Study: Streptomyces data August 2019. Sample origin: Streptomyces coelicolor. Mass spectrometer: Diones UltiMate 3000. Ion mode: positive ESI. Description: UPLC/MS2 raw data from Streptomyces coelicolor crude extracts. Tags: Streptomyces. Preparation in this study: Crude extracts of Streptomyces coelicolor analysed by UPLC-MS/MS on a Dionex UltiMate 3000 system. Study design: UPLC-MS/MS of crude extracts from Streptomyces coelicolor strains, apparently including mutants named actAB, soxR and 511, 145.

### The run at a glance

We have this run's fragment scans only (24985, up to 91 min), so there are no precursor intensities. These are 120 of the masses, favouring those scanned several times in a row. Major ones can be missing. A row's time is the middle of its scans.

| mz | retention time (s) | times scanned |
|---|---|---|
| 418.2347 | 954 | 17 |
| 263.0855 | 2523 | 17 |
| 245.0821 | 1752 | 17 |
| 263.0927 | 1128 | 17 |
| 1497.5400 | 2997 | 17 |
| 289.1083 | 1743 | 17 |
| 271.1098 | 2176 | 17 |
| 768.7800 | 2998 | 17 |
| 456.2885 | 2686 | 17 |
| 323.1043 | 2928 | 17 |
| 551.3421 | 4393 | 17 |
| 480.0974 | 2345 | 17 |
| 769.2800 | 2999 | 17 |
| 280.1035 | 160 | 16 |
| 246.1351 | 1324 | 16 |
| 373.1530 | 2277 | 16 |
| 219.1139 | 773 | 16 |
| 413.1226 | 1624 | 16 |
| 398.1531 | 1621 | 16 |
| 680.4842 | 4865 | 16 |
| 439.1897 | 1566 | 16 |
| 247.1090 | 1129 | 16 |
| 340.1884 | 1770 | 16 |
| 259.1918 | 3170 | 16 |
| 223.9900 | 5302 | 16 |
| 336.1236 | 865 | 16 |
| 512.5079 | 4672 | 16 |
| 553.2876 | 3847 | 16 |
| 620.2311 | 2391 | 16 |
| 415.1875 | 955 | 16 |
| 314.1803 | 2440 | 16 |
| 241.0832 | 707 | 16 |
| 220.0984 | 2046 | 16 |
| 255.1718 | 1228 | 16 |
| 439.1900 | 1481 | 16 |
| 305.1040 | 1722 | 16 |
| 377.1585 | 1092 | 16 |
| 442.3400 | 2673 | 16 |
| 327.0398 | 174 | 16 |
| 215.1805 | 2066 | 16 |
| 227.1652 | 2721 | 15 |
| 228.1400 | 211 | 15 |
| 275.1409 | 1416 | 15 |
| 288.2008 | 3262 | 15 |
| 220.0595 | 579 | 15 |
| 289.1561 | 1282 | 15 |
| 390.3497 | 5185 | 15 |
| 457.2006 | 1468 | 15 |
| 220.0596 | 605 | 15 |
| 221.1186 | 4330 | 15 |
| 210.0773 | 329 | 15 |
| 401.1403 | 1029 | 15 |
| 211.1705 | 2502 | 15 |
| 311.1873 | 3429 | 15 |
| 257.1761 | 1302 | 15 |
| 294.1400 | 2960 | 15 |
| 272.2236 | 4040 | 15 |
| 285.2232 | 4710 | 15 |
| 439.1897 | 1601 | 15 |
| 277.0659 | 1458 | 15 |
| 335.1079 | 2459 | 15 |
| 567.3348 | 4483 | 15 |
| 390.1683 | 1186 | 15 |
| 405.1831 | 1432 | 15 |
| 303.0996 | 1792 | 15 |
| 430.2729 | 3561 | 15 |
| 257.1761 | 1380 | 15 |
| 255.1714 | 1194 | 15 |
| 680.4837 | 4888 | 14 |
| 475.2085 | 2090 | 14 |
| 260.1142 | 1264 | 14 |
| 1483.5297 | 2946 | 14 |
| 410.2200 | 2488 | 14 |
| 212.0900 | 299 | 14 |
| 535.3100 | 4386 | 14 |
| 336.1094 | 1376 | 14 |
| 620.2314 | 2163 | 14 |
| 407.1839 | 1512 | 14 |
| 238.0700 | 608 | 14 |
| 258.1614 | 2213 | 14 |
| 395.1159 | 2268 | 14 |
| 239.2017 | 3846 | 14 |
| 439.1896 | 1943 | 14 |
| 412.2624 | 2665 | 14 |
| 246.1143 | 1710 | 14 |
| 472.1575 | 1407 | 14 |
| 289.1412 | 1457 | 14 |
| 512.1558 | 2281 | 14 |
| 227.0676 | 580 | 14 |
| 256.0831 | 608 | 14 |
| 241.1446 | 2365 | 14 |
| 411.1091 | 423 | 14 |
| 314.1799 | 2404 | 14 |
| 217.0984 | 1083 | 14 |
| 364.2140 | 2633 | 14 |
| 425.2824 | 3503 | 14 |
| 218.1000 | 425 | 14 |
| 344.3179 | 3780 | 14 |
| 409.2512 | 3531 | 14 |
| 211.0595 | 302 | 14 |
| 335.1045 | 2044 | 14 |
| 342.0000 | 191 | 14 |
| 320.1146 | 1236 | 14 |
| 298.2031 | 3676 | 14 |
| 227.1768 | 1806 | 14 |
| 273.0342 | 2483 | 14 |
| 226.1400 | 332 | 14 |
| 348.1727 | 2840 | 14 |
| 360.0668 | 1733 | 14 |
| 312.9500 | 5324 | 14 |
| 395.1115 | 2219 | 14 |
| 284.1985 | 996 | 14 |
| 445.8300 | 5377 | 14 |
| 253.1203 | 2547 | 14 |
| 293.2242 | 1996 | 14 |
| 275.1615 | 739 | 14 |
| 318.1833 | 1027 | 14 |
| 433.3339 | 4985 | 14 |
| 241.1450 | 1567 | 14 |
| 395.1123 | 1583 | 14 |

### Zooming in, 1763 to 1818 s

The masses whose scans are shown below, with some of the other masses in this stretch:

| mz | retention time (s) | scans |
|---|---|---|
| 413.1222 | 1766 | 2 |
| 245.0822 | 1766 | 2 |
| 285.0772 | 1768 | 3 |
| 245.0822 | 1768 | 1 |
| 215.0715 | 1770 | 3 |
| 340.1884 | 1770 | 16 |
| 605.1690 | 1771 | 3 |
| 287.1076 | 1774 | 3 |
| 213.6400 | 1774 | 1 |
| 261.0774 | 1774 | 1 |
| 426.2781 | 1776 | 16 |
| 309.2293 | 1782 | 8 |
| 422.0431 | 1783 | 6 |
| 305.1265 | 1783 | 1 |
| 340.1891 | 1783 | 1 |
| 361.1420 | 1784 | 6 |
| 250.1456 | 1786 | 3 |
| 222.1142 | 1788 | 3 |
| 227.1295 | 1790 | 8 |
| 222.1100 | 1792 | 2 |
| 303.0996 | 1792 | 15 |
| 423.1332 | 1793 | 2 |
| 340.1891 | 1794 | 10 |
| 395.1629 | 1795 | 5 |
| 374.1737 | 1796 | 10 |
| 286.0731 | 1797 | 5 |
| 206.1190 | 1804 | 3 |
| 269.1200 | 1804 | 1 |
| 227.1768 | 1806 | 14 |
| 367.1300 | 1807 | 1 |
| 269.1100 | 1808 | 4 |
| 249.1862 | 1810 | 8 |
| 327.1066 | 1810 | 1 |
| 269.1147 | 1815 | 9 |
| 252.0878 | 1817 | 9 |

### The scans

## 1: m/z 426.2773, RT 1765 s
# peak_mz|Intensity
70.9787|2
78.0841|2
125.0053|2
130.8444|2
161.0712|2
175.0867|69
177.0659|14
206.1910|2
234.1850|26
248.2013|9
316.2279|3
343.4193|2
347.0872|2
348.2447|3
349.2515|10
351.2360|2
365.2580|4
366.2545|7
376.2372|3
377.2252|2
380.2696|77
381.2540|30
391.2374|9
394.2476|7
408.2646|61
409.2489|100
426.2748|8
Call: Composition C25H36N3O3+; not identified further.

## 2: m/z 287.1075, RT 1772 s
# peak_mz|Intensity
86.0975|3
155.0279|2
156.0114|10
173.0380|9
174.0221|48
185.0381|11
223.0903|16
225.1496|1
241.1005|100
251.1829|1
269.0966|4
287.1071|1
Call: Fragment formulas: 241.1005 C11H17N2O2S+, 223.0903 C11H15N2OS+, 185.0381 C7H9N2O2S+, 174.0221 C6H8NO3S+. C12H19N2O4S+ fits the precursor's mass; [M+H]+ of C12H18N2O4S. Structure not assigned.

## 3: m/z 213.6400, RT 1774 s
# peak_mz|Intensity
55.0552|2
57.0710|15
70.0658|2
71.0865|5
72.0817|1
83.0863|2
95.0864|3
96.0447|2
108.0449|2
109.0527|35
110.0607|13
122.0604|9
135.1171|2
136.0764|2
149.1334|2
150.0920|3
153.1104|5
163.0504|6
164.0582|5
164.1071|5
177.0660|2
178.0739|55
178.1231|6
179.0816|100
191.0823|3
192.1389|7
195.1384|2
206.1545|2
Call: No confident match or formula.

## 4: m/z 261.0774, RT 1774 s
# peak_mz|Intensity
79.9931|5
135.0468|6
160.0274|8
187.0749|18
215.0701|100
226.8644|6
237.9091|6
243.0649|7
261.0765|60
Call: Neutral losses: CH2O2 to 215.0701, C2H2O3 to 187.0749. C14H13O5+; most likely C14H12O5 as [M+H]+. No structure assigned.

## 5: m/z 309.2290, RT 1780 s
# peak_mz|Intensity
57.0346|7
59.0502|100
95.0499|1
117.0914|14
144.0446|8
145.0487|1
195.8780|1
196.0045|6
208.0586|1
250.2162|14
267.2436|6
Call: Assigned product ions: 117.0914 C6H13O2+, 59.0502 C3H7O+, 57.0346 C3H5O+. C15H33O6+; most likely C15H32O6 as [M+H]+. No structure assigned. Class: Organooxygen compounds.
Structure candidates for C15H32O6 [M+H]+, most likely first:
- 0.28 PPG (5), CC(O)COC(C)COC(C)COC(C)COC(C)CO
- 0.08 CC(O)COCC(C)OC(C)COCC(C)OC(C)CO
- 0.04 CC(O)COC(C)COCC(C)OCC(C)OCC(C)O
- 0.03 OCCCOCCCOCCCOCCCOCCCO
- 0.57 not listed

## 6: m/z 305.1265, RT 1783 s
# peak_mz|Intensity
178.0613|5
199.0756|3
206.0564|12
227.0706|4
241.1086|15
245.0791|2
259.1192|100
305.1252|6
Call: Fragment formulas: 259.1192 C13H15N4O2+, 241.1086 C13H13N4O+, 206.0564 C9H8N3O3+, 178.0613 C8H8N3O2+. C14H17N4O4+; most likely C14H16N4O4 as [M+H]+. No structure assigned.
Structure candidates for C14H16N4O4 [M+H]+, most likely first:
- 0.10 Cc1nc2ccc(C(=O)NC(C(=O)O)C(C)C)nc2c(=O)[nH]1 (in silico)
- 0.90 not listed

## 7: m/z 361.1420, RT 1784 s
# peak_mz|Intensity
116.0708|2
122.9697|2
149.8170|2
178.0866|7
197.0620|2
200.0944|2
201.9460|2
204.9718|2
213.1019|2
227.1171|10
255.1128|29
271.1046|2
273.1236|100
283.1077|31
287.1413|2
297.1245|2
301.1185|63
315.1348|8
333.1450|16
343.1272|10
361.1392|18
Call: Fragment formulas: 333.1450 C17H21N2O5+, 315.1348 C17H19N2O4+, 301.1185 C16H17N2O4+, 283.1077 C16H15N2O3+, 273.1236 C15H17N2O3+, 255.1128 C15H15N2O2+. C18H21N2O6+; most likely C18H20N2O6 as [M+H]+. No structure assigned.
Structure candidates for C18H20N2O6 [M+H]+, most likely first:
- 0.09 CC1=C(CCC(=O)O)C(=Cc2[nH]c(C=O)c(C)c2CCC(=O)O)NC1=O (in silico)
- 0.03 Cc1c(-c2[nH]c(C=O)c(CCC(=O)O)c2C)[nH]c(C=O)c1CCC(=O)O (in silico)
- 0.03 Cc1c(C=O)[nH]c(-c2[nH]c(C=O)c(C)c2CCC(=O)O)c1CCC(=O)O (in silico)
- 0.85 not listed

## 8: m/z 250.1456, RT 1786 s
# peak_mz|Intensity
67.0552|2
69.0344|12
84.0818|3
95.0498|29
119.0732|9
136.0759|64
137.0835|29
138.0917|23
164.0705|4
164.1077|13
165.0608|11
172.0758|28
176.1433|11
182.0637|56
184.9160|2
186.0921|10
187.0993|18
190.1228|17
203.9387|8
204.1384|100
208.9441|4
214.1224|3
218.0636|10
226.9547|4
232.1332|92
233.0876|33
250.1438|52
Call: Composition C14H20NO3+; not identified further.

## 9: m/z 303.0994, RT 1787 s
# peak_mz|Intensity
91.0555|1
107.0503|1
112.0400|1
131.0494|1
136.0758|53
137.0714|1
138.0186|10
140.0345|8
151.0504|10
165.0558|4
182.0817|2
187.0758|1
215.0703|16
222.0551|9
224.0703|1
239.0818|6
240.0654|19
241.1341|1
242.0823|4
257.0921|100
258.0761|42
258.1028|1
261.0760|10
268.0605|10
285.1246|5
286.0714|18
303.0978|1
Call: C15H15N2O5+; most likely C15H14N2O5 as [M+H]+. No structure assigned. Class: Carboxylic acids and derivatives.

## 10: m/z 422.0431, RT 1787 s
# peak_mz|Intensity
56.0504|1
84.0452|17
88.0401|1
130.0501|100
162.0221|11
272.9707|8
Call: By mass alone: 130.0501 C5H8NO3+, 84.0452 C4H6NO+. Commonly read as 84.0452 (glutamate or glutamine fragment), though other structures fit. Tentative formulas, best first: C11H20NO12S2+, score 0.35.

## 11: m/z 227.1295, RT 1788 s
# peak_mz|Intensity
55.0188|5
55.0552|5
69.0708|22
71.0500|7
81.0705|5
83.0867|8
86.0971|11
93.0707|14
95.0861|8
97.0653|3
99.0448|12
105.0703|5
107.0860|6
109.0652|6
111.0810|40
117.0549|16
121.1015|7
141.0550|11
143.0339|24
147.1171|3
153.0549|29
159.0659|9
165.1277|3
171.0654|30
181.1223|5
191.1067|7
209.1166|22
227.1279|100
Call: Best formula C12H18O4 as [M+H]+; not identified further.

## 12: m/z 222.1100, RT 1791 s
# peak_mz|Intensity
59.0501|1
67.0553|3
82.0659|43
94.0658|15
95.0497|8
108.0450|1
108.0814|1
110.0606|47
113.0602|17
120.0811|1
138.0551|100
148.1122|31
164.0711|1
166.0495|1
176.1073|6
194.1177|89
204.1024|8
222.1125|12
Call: By mass alone: 113.0602 C6H9O2+, 110.0606 C6H8NO+, 95.0497 C6H7O+, 94.0658 C6H8N+, 82.0659 C5H8N+.

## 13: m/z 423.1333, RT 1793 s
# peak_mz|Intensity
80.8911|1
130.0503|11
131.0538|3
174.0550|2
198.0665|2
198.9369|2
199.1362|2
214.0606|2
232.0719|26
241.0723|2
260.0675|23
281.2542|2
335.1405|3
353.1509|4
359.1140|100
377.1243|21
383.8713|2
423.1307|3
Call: By mass alone: 130.0503 C5H8NO3+. Tentative formulas, best first: C21H19N4O6+, score 0.14.

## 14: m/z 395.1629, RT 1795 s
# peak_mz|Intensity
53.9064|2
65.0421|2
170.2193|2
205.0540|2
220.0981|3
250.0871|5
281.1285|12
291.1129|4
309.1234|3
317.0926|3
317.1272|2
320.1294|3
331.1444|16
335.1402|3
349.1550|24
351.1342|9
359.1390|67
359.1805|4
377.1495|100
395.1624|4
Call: Fragment formulas: 377.1495 C22H21N2O4+, 359.1390 C22H19N2O3+. C22H23N2O5+; most likely C22H22N2O5 as [M+H]+. No structure assigned.

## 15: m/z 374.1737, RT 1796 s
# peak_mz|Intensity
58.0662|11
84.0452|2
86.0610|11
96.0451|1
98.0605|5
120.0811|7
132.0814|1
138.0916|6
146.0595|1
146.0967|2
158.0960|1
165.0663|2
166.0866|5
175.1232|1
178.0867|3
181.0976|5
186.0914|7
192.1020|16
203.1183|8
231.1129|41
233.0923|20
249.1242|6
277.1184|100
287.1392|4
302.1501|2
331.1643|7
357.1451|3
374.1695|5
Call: C19H24N3O5+; most likely C19H23N3O5 as [M+H]+. No structure assigned.

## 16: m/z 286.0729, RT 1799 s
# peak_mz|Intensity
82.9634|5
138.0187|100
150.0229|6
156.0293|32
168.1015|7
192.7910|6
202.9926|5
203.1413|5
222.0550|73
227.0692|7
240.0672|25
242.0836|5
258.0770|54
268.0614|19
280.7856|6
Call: Peaks explained: 258.0770 C14H12NO4+, 222.0550 C14H8NO2+, 138.0187 C6H4NO3+. Composition C15H12NO5+; not identified further.

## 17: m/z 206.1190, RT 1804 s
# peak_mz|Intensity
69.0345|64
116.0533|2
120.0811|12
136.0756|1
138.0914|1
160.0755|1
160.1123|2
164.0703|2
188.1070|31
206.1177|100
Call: Composition C12H16NO2+; not identified further.

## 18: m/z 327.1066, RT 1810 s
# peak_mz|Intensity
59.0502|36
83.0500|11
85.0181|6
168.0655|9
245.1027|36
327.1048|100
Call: Best ion formula, uncertain: C13H20NaO8+. Another ion of the same compound would help confirm this.

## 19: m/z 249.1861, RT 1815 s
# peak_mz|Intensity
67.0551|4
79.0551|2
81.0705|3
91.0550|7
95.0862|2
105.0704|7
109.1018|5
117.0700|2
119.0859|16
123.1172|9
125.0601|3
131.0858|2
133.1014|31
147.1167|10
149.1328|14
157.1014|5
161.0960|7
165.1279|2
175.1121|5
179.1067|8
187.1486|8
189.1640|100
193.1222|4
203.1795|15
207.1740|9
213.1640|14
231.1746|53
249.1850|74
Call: Fragments: 231.1746 C16H23O+, 189.1640 C14H21+, 133.1014 C10H13+. C16H25O2+; most likely C16H24O2 as [M+H]+. No structure assigned.

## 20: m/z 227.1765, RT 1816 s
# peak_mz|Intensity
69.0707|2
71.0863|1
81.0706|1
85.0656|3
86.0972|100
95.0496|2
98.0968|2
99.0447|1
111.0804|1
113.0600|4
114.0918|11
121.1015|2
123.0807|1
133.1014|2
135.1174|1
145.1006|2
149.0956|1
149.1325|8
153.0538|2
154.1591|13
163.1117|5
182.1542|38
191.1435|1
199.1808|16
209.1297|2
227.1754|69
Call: Neutral losses: CO to 199.1808, CH3NO to 182.1542. Tentatively Cyclo(L-leucyl-leucyl), CC(C)CC1NC(=O)C(CC(C)C)NC1=O or a related isomer (C12H22N2O2, [M+H]+).
Structure candidates for C12H22N2O2 [M+H]+, most likely first:
- 0.35 Cyclo(L-leucyl-leucyl), CC(C)CC1NC(=O)C(CC(C)C)NC1=O
- 0.04 Cyclo-(Leu-Ile), CCC(C)C1N=C(O)C(CC(C)C)N=C1O
- 0.61 not listed

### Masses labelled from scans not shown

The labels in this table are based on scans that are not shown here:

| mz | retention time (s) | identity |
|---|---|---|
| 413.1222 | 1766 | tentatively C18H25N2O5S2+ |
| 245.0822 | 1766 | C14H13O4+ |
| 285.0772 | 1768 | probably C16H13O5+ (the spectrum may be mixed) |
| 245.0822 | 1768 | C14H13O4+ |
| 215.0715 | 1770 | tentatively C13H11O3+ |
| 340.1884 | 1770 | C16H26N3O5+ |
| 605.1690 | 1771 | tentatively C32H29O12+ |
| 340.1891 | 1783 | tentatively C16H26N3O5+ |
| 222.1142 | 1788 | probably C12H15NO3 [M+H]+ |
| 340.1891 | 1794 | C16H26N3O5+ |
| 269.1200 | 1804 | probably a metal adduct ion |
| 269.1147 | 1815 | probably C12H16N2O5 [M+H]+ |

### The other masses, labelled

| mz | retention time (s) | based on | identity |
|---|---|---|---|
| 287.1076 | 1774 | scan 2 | probably C12H18N2O4S [M+H]+ |
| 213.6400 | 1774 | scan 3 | unknown |
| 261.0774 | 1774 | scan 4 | probably C14H12O5 [M+H]+ |
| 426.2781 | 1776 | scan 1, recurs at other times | C25H36N3O3+ (perhaps background, or a peak's tail) |
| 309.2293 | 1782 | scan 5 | probably C15H32O6 [M+H]+ |
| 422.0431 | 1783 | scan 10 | unknown |
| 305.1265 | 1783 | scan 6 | probably C14H16N4O4 [M+H]+ |
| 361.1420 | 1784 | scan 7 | probably C18H20N2O6 [M+H]+ |
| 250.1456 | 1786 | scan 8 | C14H20NO3+ |
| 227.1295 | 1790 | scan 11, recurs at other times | probably C12H18O4 [M+H]+ (perhaps background, or a peak's tail) |
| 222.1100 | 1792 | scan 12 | unknown |
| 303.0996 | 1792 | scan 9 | probably C15H14N2O5 [M+H]+ |
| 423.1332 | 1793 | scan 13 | unknown |
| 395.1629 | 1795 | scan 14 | probably C22H22N2O5 [M+H]+ |
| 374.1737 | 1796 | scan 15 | probably C19H23N3O5 [M+H]+ |
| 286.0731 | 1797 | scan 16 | C15H12NO5+ |
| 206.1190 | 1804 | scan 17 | C12H16NO2+ |
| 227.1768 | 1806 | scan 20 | tentatively Cyclo(L-leucyl-leucyl) or an isomer, C12H22N2O2 [M+H]+ |
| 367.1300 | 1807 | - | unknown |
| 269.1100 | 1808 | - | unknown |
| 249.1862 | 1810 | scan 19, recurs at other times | probably C16H24O2 [M+H]+ (perhaps background, or a peak's tail) |
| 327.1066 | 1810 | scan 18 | tentatively C13H20NaO8+ |
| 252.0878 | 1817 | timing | probably [M+H-NH3]+ of the molecule that gives 269.1147 (C12H16N2O5) |

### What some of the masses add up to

- At 1815 s, 2 masses probably come from one molecule, C12H16N2O5: 269.1147 [M+H]+ and 252.0878 [M+H-NH3]+.